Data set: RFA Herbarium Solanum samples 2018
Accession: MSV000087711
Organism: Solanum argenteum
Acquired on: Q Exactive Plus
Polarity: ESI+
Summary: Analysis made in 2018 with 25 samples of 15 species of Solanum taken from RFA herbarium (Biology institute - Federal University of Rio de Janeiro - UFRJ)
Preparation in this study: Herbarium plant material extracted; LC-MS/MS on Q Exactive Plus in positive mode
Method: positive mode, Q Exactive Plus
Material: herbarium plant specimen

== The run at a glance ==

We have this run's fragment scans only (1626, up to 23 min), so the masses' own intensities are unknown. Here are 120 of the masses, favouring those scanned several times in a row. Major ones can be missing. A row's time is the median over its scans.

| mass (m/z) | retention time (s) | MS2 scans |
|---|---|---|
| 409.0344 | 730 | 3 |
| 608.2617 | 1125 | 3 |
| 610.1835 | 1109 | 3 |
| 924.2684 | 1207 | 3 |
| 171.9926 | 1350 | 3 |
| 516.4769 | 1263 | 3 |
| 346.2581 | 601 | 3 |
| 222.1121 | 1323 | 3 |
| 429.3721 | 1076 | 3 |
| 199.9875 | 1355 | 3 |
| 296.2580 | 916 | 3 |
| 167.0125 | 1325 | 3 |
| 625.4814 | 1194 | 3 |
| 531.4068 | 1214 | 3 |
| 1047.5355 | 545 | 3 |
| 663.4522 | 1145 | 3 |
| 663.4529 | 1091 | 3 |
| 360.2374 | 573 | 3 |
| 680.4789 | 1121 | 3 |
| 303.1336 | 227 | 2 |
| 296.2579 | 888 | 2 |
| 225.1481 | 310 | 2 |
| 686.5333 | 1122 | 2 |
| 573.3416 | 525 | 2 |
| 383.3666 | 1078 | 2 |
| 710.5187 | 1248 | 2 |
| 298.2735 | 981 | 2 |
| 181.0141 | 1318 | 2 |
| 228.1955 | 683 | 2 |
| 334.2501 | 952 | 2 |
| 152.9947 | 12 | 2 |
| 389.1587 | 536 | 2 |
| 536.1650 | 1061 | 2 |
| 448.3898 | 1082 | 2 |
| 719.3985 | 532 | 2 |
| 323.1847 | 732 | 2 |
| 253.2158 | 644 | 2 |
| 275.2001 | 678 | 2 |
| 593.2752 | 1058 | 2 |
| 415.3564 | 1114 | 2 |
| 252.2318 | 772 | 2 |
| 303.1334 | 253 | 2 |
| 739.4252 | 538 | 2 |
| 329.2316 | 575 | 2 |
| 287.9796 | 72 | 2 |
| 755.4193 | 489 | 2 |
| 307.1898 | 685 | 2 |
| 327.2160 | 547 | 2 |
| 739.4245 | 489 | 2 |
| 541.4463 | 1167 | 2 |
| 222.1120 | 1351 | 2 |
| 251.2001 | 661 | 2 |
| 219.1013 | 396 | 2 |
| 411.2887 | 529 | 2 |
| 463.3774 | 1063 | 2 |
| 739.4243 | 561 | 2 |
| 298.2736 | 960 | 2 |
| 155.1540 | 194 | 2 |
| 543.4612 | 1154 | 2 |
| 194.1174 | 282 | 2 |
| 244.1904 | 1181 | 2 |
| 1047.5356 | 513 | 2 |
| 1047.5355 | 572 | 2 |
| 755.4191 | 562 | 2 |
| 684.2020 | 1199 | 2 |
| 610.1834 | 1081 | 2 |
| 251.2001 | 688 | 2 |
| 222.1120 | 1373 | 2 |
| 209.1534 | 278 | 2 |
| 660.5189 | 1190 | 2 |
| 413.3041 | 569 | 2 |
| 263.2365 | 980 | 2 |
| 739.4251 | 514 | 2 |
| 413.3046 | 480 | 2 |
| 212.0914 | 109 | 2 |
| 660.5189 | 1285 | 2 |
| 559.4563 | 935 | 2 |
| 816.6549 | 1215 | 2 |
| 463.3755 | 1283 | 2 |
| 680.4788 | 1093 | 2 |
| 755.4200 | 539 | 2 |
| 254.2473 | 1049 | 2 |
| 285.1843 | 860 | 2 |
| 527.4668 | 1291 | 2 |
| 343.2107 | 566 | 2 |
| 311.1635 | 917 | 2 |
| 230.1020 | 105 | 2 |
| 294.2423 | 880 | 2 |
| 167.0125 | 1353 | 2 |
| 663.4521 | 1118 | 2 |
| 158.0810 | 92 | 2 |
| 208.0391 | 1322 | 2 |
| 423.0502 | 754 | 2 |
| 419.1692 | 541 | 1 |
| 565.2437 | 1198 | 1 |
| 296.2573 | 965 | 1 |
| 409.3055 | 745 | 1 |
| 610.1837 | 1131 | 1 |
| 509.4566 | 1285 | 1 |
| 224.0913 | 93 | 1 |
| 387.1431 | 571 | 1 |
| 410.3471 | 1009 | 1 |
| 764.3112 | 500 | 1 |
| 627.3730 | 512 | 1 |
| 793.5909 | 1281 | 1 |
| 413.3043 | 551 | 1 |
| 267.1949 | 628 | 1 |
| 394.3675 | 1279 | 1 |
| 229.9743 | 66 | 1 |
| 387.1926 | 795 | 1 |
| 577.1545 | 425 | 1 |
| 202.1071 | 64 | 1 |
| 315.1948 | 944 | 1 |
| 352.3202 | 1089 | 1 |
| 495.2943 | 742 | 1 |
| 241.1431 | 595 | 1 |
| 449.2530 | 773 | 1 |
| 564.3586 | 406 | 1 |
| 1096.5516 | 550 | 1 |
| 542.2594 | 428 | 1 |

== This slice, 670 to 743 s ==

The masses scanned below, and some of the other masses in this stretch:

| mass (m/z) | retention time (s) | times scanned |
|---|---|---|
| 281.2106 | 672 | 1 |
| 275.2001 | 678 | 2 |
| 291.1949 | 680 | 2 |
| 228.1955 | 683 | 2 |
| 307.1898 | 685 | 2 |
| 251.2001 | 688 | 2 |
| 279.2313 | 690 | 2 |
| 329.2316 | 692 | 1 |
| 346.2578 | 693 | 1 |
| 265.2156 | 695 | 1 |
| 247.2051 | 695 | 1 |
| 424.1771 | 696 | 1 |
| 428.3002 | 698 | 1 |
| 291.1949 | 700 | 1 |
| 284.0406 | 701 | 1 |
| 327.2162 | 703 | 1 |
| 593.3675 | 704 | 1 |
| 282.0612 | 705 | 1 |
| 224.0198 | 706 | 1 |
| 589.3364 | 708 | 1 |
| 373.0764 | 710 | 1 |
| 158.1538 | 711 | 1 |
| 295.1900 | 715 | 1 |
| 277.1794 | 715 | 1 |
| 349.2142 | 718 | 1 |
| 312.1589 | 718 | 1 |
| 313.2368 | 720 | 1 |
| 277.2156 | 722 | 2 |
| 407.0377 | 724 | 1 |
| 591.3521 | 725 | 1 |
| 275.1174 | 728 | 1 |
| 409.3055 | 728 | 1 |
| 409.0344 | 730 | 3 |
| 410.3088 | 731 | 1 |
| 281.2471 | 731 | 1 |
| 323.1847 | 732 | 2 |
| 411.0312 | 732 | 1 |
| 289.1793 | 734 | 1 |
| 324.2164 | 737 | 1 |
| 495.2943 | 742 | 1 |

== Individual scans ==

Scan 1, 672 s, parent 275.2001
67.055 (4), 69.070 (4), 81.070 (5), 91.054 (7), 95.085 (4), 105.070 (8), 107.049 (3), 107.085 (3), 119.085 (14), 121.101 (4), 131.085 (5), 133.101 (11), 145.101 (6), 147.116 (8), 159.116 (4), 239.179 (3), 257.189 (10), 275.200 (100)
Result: Ion formula C18H27O2+; adduct and structure open. Likely class: Fatty Acyls.
Peaks: 67.055: C5H7+; 69.070: C5H9+; 81.070: C6H9+; 91.054: C7H7+; 95.085: C7H11+; 105.070: C8H9+; 107.049: C7H7O+; 107.085: C8H11+; 119.085: C9H11+; 121.101: C9H13+; 131.085: C10H11+; 133.101: C10H13+; 145.101: C11H13+; 147.116: C11H15+; 159.116: C12H15+; 239.179: C18H23+ loss of 2 H2O; 257.189: C18H25O+ loss of H2O; 275.200: C18H27O2+ (precursor)

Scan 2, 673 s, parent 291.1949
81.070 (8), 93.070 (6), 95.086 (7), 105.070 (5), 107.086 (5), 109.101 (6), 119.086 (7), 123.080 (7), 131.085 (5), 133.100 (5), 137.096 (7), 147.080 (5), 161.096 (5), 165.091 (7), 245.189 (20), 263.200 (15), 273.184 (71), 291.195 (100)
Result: Ion formula C18H27O3+; adduct and structure open.
Peaks: 81.070: C6H9+; 93.070: C7H9+; 95.086: C7H11+; 105.070: C8H9+; 107.086: C8H11+; 109.101: C8H13+; 119.086: C9H11+; 123.080: C8H11O+; 131.085: C10H11+; 133.100: C10H13+; 137.096: C9H13O+; 147.080: C10H11O+; 161.096: C11H13O+; 165.091: C10H13O2+; 245.189: C17H25O+ loss of CH2O2; 263.200: C17H27O2+ loss of CO; 273.184: C18H25O2+ loss of H2O; 291.195: C18H27O3+ (precursor)

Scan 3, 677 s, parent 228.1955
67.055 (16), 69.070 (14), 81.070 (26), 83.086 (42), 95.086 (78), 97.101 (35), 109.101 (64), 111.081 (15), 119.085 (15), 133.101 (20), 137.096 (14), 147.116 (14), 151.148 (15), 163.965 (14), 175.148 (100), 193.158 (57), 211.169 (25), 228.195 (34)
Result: Ion formula C13H26NO2+; adduct and structure open. Likely class: Fatty Acyls.
Peaks: 67.055: C5H7+; 69.070: C5H9+; 81.070: C6H9+; 83.086: C6H11+; 95.086: C7H11+; 97.101: C7H13+; 109.101: C8H13+; 111.081: C7H11O+; 119.085: C9H11+; 133.101: C10H13+; 147.116: C11H15+; 151.148: C11H19+ loss of C2H7NO2; 175.148: C13H19+ loss of 2 H2O + NH3; 193.158: C13H21O+ loss of H2O + NH3; 211.169: C13H23O2+ loss of NH3; 228.195: C13H26NO2+ (precursor)

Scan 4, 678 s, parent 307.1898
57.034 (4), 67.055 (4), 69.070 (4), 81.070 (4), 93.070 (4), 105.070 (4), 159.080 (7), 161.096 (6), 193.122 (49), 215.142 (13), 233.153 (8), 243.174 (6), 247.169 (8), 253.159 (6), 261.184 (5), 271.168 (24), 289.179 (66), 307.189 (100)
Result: Ion formula C18H27O4+; adduct and structure open.
Peaks: 57.034: C3H5O+; 67.055: C5H7+; 69.070: C5H9+; 81.070: C6H9+; 93.070: C7H9+; 105.070: C8H9+; 159.080: C11H11O+; 161.096: C11H13O+; 193.122: C12H17O2+; 215.142: C15H19O+ loss of C3H8O3; 233.153: C15H21O2+ loss of C3H6O2; 243.174: C17H23O+ loss of CH2O2 + H2O; 247.169: C16H23O2+ loss of C2H4O2; 253.159: C18H21O+ loss of 3 H2O; 261.184: C17H25O2+ loss of CH2O2; 271.168: C18H23O2+ loss of 2 H2O; 289.179: C18H25O3+ loss of H2O; 307.189: C18H27O4+ (precursor)

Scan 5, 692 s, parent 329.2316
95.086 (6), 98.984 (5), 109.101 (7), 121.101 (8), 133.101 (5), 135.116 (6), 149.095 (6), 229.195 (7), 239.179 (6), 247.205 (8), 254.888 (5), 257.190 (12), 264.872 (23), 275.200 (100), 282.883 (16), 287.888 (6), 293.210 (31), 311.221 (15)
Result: Ion formula C18H33O5+; adduct and structure open.
Peaks: 95.086: C7H11+; 109.101: C8H13+; 121.101: C9H13+; 133.101: C10H13+; 135.116: C10H15+; 149.095: C10H13O+; 229.195: C17H25+; 239.179: C18H23+; 247.205: C17H27O+; 257.190: C18H25O+; 275.200: C18H27O2+ loss of 3 H2O; 293.210: C18H29O3+ loss of 2 H2O; 311.221: C18H31O4+ loss of H2O

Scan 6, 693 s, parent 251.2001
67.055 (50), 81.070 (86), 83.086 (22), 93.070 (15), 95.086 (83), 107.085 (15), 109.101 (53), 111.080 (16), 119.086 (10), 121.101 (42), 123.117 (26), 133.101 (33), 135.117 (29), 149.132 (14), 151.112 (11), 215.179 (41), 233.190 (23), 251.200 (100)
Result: Ion formula C16H27O2+; adduct and structure open. Likely class: Fatty Acyls.
Peaks: 67.055: C5H7+; 81.070: C6H9+; 83.086: C6H11+; 93.070: C7H9+; 95.086: C7H11+; 107.085: C8H11+; 109.101: C8H13+; 111.080: C7H11O+; 119.086: C9H11+; 121.101: C9H13+; 123.117: C9H15+; 133.101: C10H13+; 135.117: C10H15+; 149.132: C11H17+; 151.112: C10H15O+; 215.179: C16H23+ loss of 2 H2O; 233.190: C16H25O+ loss of H2O; 251.200: C16H27O2+ (precursor)

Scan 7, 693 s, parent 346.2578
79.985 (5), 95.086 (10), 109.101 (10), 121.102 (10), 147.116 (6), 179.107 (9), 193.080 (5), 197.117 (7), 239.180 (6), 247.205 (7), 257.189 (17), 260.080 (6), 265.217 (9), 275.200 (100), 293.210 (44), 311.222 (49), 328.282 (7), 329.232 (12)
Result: Tentative composition C18H36NO5+.
Peaks: 95.086: C7H11+; 109.101: C8H13+; 121.102: C9H13+; 147.116: C11H15+; 179.107: C11H15O2+; 247.205: C17H27O+; 257.189: C18H25O+; 265.217: C17H29O2+; 275.200: C18H27O2+; 293.210: C18H29O3+ loss of 2 H2O + NH3; 311.222: C18H31O4+ loss of H2O + NH3; 329.232: C18H33O5+ loss of NH3

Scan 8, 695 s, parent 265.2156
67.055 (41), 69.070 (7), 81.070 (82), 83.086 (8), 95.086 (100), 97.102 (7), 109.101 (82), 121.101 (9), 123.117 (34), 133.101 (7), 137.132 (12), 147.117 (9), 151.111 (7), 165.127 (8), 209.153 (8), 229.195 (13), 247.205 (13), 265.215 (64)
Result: Ion formula C17H29O2+; adduct and structure open.
Peaks: 67.055: C5H7+; 69.070: C5H9+; 81.070: C6H9+; 83.086: C6H11+; 95.086: C7H11+; 97.102: C7H13+; 109.101: C8H13+; 121.101: C9H13+; 123.117: C9H15+; 133.101: C10H13+; 137.132: C10H17+; 147.117: C11H15+; 151.111: C10H15O+; 165.127: C11H17O+; 209.153: C13H21O2+ loss of C4H8; 229.195: C17H25+ loss of 2 H2O; 247.205: C17H27O+ loss of H2O; 265.215: C17H29O2+ (precursor)

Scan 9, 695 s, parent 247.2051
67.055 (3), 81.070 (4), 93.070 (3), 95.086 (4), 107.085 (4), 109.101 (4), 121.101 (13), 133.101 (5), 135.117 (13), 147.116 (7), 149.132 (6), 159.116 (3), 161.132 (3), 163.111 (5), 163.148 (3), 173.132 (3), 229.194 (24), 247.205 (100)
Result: Ion formula C17H27O+; adduct and structure open.
Possible structures for C17H26O [M+H]+ (probability): CC(=O)CC1(C)C2CC3(CC=C2C)C(C)CCC13 13%; CCC=CCC=CCC=CCC=CCCC(C)=O (in silico) 3%; not listed 84%
Peaks: 67.055: C5H7+; 81.070: C6H9+; 93.070: C7H9+; 95.086: C7H11+; 107.085: C8H11+; 109.101: C8H13+; 121.101: C9H13+; 133.101: C10H13+; 135.117: C10H15+; 147.116: C11H15+; 149.132: C11H17+ loss of C6H10O; 159.116: C12H15+ loss of C5H12O; 161.132: C12H17+ loss of C5H10O; 163.111: C11H15O+ loss of C6H12; 163.148: C12H19+ loss of C5H8O; 173.132: C13H17+ loss of C4H10O; 229.194: C17H25+ loss of H2O; 247.205: C17H27O+ (precursor)

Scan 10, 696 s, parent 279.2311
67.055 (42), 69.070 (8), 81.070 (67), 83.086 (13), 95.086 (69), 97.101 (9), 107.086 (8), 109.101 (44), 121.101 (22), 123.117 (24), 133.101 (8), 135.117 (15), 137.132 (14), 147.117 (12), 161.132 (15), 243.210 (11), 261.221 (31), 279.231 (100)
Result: Ion formula C18H31O2+; adduct and structure open. Likely class: Fatty Acyls.
Peaks: 67.055: C5H7+; 69.070: C5H9+; 81.070: C6H9+; 83.086: C6H11+; 95.086: C7H11+; 97.101: C7H13+; 107.086: C8H11+; 109.101: C8H13+; 121.101: C9H13+; 123.117: C9H15+; 133.101: C10H13+; 135.117: C10H15+; 137.132: C10H17+; 147.117: C11H15+; 161.132: C12H17+; 243.210: C18H27+ loss of 2 H2O; 261.221: C18H29O+ loss of H2O; 279.231: C18H31O2+ (precursor)

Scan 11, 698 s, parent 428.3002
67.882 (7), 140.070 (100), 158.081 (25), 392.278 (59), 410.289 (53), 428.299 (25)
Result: Tentative composition C23H42NO6+.
Peaks: 140.070: C7H10NO2+; 158.081: C7H12NO3+; 392.278: C23H38NO4+ loss of 2 H2O; 410.289: C23H40NO5+ loss of H2O; 428.299: C23H42NO6+ (precursor)

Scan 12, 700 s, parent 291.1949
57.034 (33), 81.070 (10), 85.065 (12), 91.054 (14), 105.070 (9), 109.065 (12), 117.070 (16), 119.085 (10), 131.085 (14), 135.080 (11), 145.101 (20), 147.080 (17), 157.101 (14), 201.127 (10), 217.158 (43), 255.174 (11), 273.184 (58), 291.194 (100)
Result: Ion formula C18H27O3+; adduct and structure open.
Peaks: 57.034: C3H5O+; 81.070: C6H9+; 85.065: C5H9O+; 91.054: C7H7+; 105.070: C8H9+; 109.065: C7H9O+; 117.070: C9H9+; 119.085: C9H11+; 131.085: C10H11+; 135.080: C9H11O+; 145.101: C11H13+; 147.080: C10H11O+; 157.101: C12H13+; 201.127: C14H17O+ loss of C4H10O2; 217.158: C15H21O+ loss of C3H6O2; 255.174: C18H23O+ loss of 2 H2O; 273.184: C18H25O2+ loss of H2O; 291.194: C18H27O3+ (precursor)

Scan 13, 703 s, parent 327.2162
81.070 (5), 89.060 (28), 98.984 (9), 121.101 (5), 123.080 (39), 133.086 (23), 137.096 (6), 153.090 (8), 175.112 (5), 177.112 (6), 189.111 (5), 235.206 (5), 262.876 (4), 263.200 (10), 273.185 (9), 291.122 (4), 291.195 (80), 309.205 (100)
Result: Ion formula C18H31O5+; adduct and structure open.
Peaks: 81.070: C6H9+; 121.101: C9H13+; 123.080: C8H11O+; 137.096: C9H13O+; 153.090: C9H13O2+; 175.112: C12H15O+; 235.206: C16H27O+ loss of C2H4O4; 263.200: C17H27O2+ loss of CH2O2 + H2O; 273.185: C18H25O2+ loss of 3 H2O; 291.195: C18H27O3+ loss of 2 H2O; 309.205: C18H29O4+ loss of H2O

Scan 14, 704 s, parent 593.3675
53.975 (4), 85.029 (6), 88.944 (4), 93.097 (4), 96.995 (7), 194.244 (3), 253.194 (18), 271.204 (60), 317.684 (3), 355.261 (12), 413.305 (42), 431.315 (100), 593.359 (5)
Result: Likely formula C33H52O9 ([M+H]+, ion C33H53O9+). Likely class: Steroids and steroid derivatives.
Possible structures for C33H52O9 [M+H]+ (probability): nuatigenin 3-glucopyranoside, CC1C2C(CC3C4CC=C5CC(OC6OC(CO)C(O)C(O)C6O)CCC5(C)C4CCC32C)OC12CCC(C)(CO)O2 7%; CC1C2C(CC3C4CC=C5CC(O)CCC5(C)C4CCC32C)OC12CCC(C)(COC1OC(CO)C(O)C(O)C1O)O2 3%; not listed 90%
Peaks: 85.029: C4H5O2+; 253.194: C19H25+; 271.204: C19H27O+; 413.305: C27H41O3+; 431.315: C27H43O4+

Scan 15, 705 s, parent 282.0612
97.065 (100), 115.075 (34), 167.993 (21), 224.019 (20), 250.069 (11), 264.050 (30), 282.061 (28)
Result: Likely formula C13H15NO2S2 ([M+H]+, ion C13H16NO2S2+). Likely class: Benzothiazoles.
Possible structures for C13H15NO2S2 [M+H]+ (probability): CC(=O)CC(O)CCSc1nc2ccccc2s1 (in silico) 7%; CC(=O)CC(C)(O)CSc1nc2ccccc2s1 (in silico) 5%; not listed 88%
Peaks: 97.065: C6H9O+; 115.075: C6H11O2+; 167.993: C7H6NS2+; 224.019: C10H10NOS2+ loss of C3H6O; 264.050: C13H14NOS2+ loss of H2O; 282.061: C13H16NO2S2+ (precursor)

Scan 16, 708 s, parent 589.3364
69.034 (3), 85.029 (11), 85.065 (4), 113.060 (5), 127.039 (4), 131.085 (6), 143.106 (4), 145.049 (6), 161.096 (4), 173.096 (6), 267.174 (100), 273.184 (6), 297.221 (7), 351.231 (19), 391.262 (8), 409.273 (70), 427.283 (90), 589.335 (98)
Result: Likely formula C33H48O9 ([M+H]+, ion C33H49O9+). Likely class: Steroids and steroid derivatives.
Peaks: 85.029: C4H5O2+; 85.065: C5H9O+; 113.060: C6H9O2+; 131.085: C10H11+; 143.106: C8H15O2+; 145.049: C6H9O4+; 173.096: C12H13O+; 267.174: C19H23O+; 273.184: C18H25O2+; 297.221: C21H29O+; 351.231: C24H31O2+; 391.262: C27H35O2+; 409.273: C27H37O3+; 427.283: C27H39O4+; 589.335: C33H49O9+ (precursor)

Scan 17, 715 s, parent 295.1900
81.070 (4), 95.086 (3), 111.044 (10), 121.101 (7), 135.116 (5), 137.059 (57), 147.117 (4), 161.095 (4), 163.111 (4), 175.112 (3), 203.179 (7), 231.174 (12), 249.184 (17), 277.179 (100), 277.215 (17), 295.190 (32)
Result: Likely formula C17H26O4 ([M+H]+, ion C17H27O4+).
Peaks: 111.044: C6H7O2+; 121.101: C9H13+; 135.116: C10H15+; 137.059: C8H9O2+; 203.179: C15H23+ loss of C2H4O4; 231.174: C16H23O+ loss of CH2O2 + H2O; 249.184: C16H25O2+ loss of CH2O2; 277.179: C17H25O3+ loss of H2O; 295.190: C17H27O4+ (precursor)

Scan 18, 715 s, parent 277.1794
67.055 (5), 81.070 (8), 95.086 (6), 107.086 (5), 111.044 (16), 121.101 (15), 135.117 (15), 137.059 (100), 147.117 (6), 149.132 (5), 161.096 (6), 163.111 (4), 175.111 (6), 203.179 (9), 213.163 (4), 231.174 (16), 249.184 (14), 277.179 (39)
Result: Comes out with scan 17, and together they fit one molecule, C17H26O4, as [M+H]+ there and [M+H-H2O]+ here. That would make the ion C17H25O3+.
Peaks: 67.055: C5H7+; 81.070: C6H9+; 95.086: C7H11+; 107.086: C8H11+; 111.044: C6H7O2+; 121.101: C9H13+; 135.117: C10H15+; 137.059: C8H9O2+; 147.117: C11H15+; 149.132: C11H17+; 161.096: C11H13O+; 163.111: C11H15O+; 175.111: C12H15O+; 203.179: C15H23+ loss of C2H2O3; 213.163: C16H21+ loss of CH2O2 + H2O; 231.174: C16H23O+ loss of CH2O2; 249.184: C16H25O2+ loss of CO; 277.179: C17H25O3+ (precursor)

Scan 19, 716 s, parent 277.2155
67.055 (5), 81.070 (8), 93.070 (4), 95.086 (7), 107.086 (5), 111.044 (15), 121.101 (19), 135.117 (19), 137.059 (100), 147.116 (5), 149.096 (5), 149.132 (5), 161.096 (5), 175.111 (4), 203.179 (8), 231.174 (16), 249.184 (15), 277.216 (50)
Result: Ion formula C18H29O2+; adduct and structure open. Likely class: Fatty Acyls.
Peaks: 67.055: C5H7+; 81.070: C6H9+; 93.070: C7H9+; 95.086: C7H11+; 107.086: C8H11+; 111.044: C6H7O2+; 121.101: C9H13+; 135.117: C10H15+; 137.059: C8H9O2+; 147.116: C11H15+; 149.096: C10H13O+; 149.132: C11H17+; 161.096: C11H13O+; 175.111: C12H15O+; 203.179: C15H23+ loss of C3H6O2; 231.174: C16H23O+ loss of C2H6O; 249.184: C16H25O2+ loss of C2H4; 277.216: C18H29O2+ (precursor)

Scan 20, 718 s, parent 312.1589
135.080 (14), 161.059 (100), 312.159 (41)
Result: Ion formula C19H22NO3+; adduct and structure open.
Peaks: 135.080: C9H11O+; 161.059: C10H9O2+; 312.159: C19H22NO3+ (precursor)

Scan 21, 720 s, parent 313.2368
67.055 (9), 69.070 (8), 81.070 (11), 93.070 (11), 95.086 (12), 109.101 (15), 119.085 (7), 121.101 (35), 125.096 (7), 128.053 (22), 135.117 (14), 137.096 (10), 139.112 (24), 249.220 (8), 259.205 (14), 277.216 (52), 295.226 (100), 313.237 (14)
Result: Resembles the [M+H-H2O]+ spectrum of FA 18:2;O3 (m/z 311.2217); the precursor differs by +H2. 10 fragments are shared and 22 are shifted. Ion formula C18H33O4+. Treat the relationship as a lead only.
Peaks: 67.055: C5H7+; 69.070: C5H9+; 81.070: C6H9+; 93.070: C7H9+; 95.086: C7H11+; 109.101: C8H13+; 119.085: C9H11+; 121.101: C9H13+; 125.096: C8H13O+; 135.117: C10H15+; 137.096: C9H13O+; 139.112: C9H15O+; 259.205: C18H27O+ loss of 3 H2O; 277.216: C18H29O2+ loss of 2 H2O; 295.226: C18H31O3+ loss of H2O; 313.237: C18H33O4+ (precursor)

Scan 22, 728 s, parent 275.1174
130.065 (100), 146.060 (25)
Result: Ion formula C18H15N2O+; adduct and structure open. Likely class: Indoles and derivatives.
Possible structures for C18H14N2O [M+H]+ (probability): 1-(1H-indol-3-ylmethyl)indole-3-carbaldehyde, O=Cc1cn(Cc2c[nH]c3ccccc23)c2ccccc12 48%; 3-[(1-methylindol-3-yl)methylidene]-1H-indol-2-one, Cn1cc(C=C2C(=O)Nc3ccccc32)c2ccccc21 9%; 1,2-bis(1H-indol-3-yl)ethanone, O=C(Cc1c[nH]c2ccccc12)c1c[nH]c2ccccc12 6%; C#Cc1ccccc1NC(=O)Cc1c[nH]c2ccccc12 (in silico) 4%; not listed 33%
Peaks: 130.065: C9H8N+; 146.060: C9H8NO+

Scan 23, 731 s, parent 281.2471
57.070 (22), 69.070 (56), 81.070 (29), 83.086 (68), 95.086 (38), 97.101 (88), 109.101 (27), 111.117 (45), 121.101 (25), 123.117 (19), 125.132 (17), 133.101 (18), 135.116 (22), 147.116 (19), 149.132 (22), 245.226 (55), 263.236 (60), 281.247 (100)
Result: Ion formula C18H33O2+; adduct and structure open. Likely class: Fatty Acyls.
Peaks: 57.070: C4H9+; 69.070: C5H9+; 81.070: C6H9+; 83.086: C6H11+; 95.086: C7H11+; 97.101: C7H13+; 109.101: C8H13+; 111.117: C8H15+; 121.101: C9H13+; 123.117: C9H15+; 125.132: C9H17+; 133.101: C10H13+; 135.116: C10H15+; 147.116: C11H15+; 149.132: C11H17+; 245.226: C18H29+ loss of 2 H2O; 263.236: C18H31O+ loss of H2O; 281.247: C18H33O2+ (precursor)

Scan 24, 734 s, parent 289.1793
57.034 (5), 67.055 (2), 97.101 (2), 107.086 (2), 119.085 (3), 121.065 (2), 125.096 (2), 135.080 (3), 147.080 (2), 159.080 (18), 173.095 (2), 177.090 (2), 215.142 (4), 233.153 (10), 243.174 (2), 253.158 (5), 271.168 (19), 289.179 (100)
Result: Ion formula C18H25O3+; adduct and structure open.
Peaks: 57.034: C3H5O+; 67.055: C5H7+; 97.101: C7H13+; 107.086: C8H11+; 119.085: C9H11+; 121.065: C8H9O+; 125.096: C8H13O+; 135.080: C9H11O+; 147.080: C10H11O+; 159.080: C11H11O+; 173.095: C12H13O+; 177.090: C11H13O2+; 215.142: C15H19O+ loss of C3H6O2; 233.153: C15H21O2+ loss of C3H4O; 243.174: C17H23O+ loss of CH2O2; 253.158: C18H21O+ loss of 2 H2O; 271.168: C18H23O2+ loss of H2O; 289.179: C18H25O3+ (precursor)

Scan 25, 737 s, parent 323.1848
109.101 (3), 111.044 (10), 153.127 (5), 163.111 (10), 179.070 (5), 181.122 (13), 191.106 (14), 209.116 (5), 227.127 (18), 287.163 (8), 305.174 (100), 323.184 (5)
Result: Likely formula C18H26O5 ([M+H]+, ion C18H27O5+).
Peaks: 111.044: C6H7O2+; 153.127: C10H17O+; 163.111: C11H15O+; 179.070: C10H11O3+; 181.122: C11H17O2+; 191.106: C12H15O2+; 209.116: C12H17O3+; 227.127: C12H19O4+ loss of C6H8O; 305.174: C18H25O4+ loss of H2O; 323.184: C18H27O5+ (precursor)

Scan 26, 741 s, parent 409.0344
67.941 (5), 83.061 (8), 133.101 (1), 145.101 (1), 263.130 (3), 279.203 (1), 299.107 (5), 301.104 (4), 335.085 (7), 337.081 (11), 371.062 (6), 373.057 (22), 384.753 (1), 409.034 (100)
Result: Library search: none. No confident formula. Mass differences fit HCl to 373.057. Low-mass fragments fit 145.101 C11H13+, 133.101 C10H13+.

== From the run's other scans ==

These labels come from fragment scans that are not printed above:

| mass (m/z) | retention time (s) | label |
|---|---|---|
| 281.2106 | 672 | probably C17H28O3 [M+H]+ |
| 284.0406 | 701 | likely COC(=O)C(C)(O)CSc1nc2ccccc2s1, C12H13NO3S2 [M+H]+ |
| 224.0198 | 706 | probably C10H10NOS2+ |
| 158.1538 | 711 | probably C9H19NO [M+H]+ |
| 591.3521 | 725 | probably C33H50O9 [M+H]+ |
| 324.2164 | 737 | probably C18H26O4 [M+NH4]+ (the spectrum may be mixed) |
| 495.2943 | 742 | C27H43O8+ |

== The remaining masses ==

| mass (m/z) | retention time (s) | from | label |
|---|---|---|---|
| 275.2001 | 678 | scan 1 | C18H27O2+ |
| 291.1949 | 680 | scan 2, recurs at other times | C18H27O3+ (perhaps background, or a peak's tail) |
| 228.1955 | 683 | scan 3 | C13H26NO2+ |
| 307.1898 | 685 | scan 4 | C18H27O4+ |
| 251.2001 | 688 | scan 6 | C16H27O2+ |
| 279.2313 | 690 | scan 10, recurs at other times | C18H31O2+ (perhaps background, or a peak's tail) |
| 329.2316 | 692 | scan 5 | C18H33O5+ |
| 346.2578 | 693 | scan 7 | tentatively C18H36NO5+ |
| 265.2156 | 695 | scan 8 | C17H29O2+ |
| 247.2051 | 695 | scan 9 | C17H27O+ |
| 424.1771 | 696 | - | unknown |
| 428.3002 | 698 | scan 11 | tentatively C23H42NO6+ |
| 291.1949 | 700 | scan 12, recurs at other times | C18H27O3+ (perhaps background, or a peak's tail) |
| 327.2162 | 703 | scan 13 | C18H31O5+ |
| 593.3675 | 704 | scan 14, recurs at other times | probably C33H52O9 [M+H]+ (perhaps background, or a peak's tail) |
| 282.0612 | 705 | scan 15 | probably C13H15NO2S2 [M+H]+ |
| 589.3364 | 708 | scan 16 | probably C33H48O9 [M+H]+ |
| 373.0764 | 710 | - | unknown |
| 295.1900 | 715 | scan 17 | probably C17H26O4 [M+H]+ |
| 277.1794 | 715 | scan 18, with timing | probably [M+H-H2O]+ of the molecule that gives 295.1900 (C17H26O4) |
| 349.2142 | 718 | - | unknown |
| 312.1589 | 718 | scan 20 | C19H22NO3+ |
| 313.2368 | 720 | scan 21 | C18H33O4+ |
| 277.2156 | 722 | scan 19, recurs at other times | C18H29O2+ (perhaps background, or a peak's tail) |
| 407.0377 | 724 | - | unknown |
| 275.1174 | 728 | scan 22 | C18H15N2O+ |
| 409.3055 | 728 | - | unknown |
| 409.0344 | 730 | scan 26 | unknown |
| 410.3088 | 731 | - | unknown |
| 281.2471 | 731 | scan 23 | C18H33O2+ |
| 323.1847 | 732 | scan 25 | probably C18H26O5 [M+H]+ |
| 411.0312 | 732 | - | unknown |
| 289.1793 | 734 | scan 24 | C18H25O3+ |

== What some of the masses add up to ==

- At 715 s, 2 masses probably come from one molecule, C17H26O4: 295.1900 [M+H]+ and 277.1794 [M+H-H2O]+.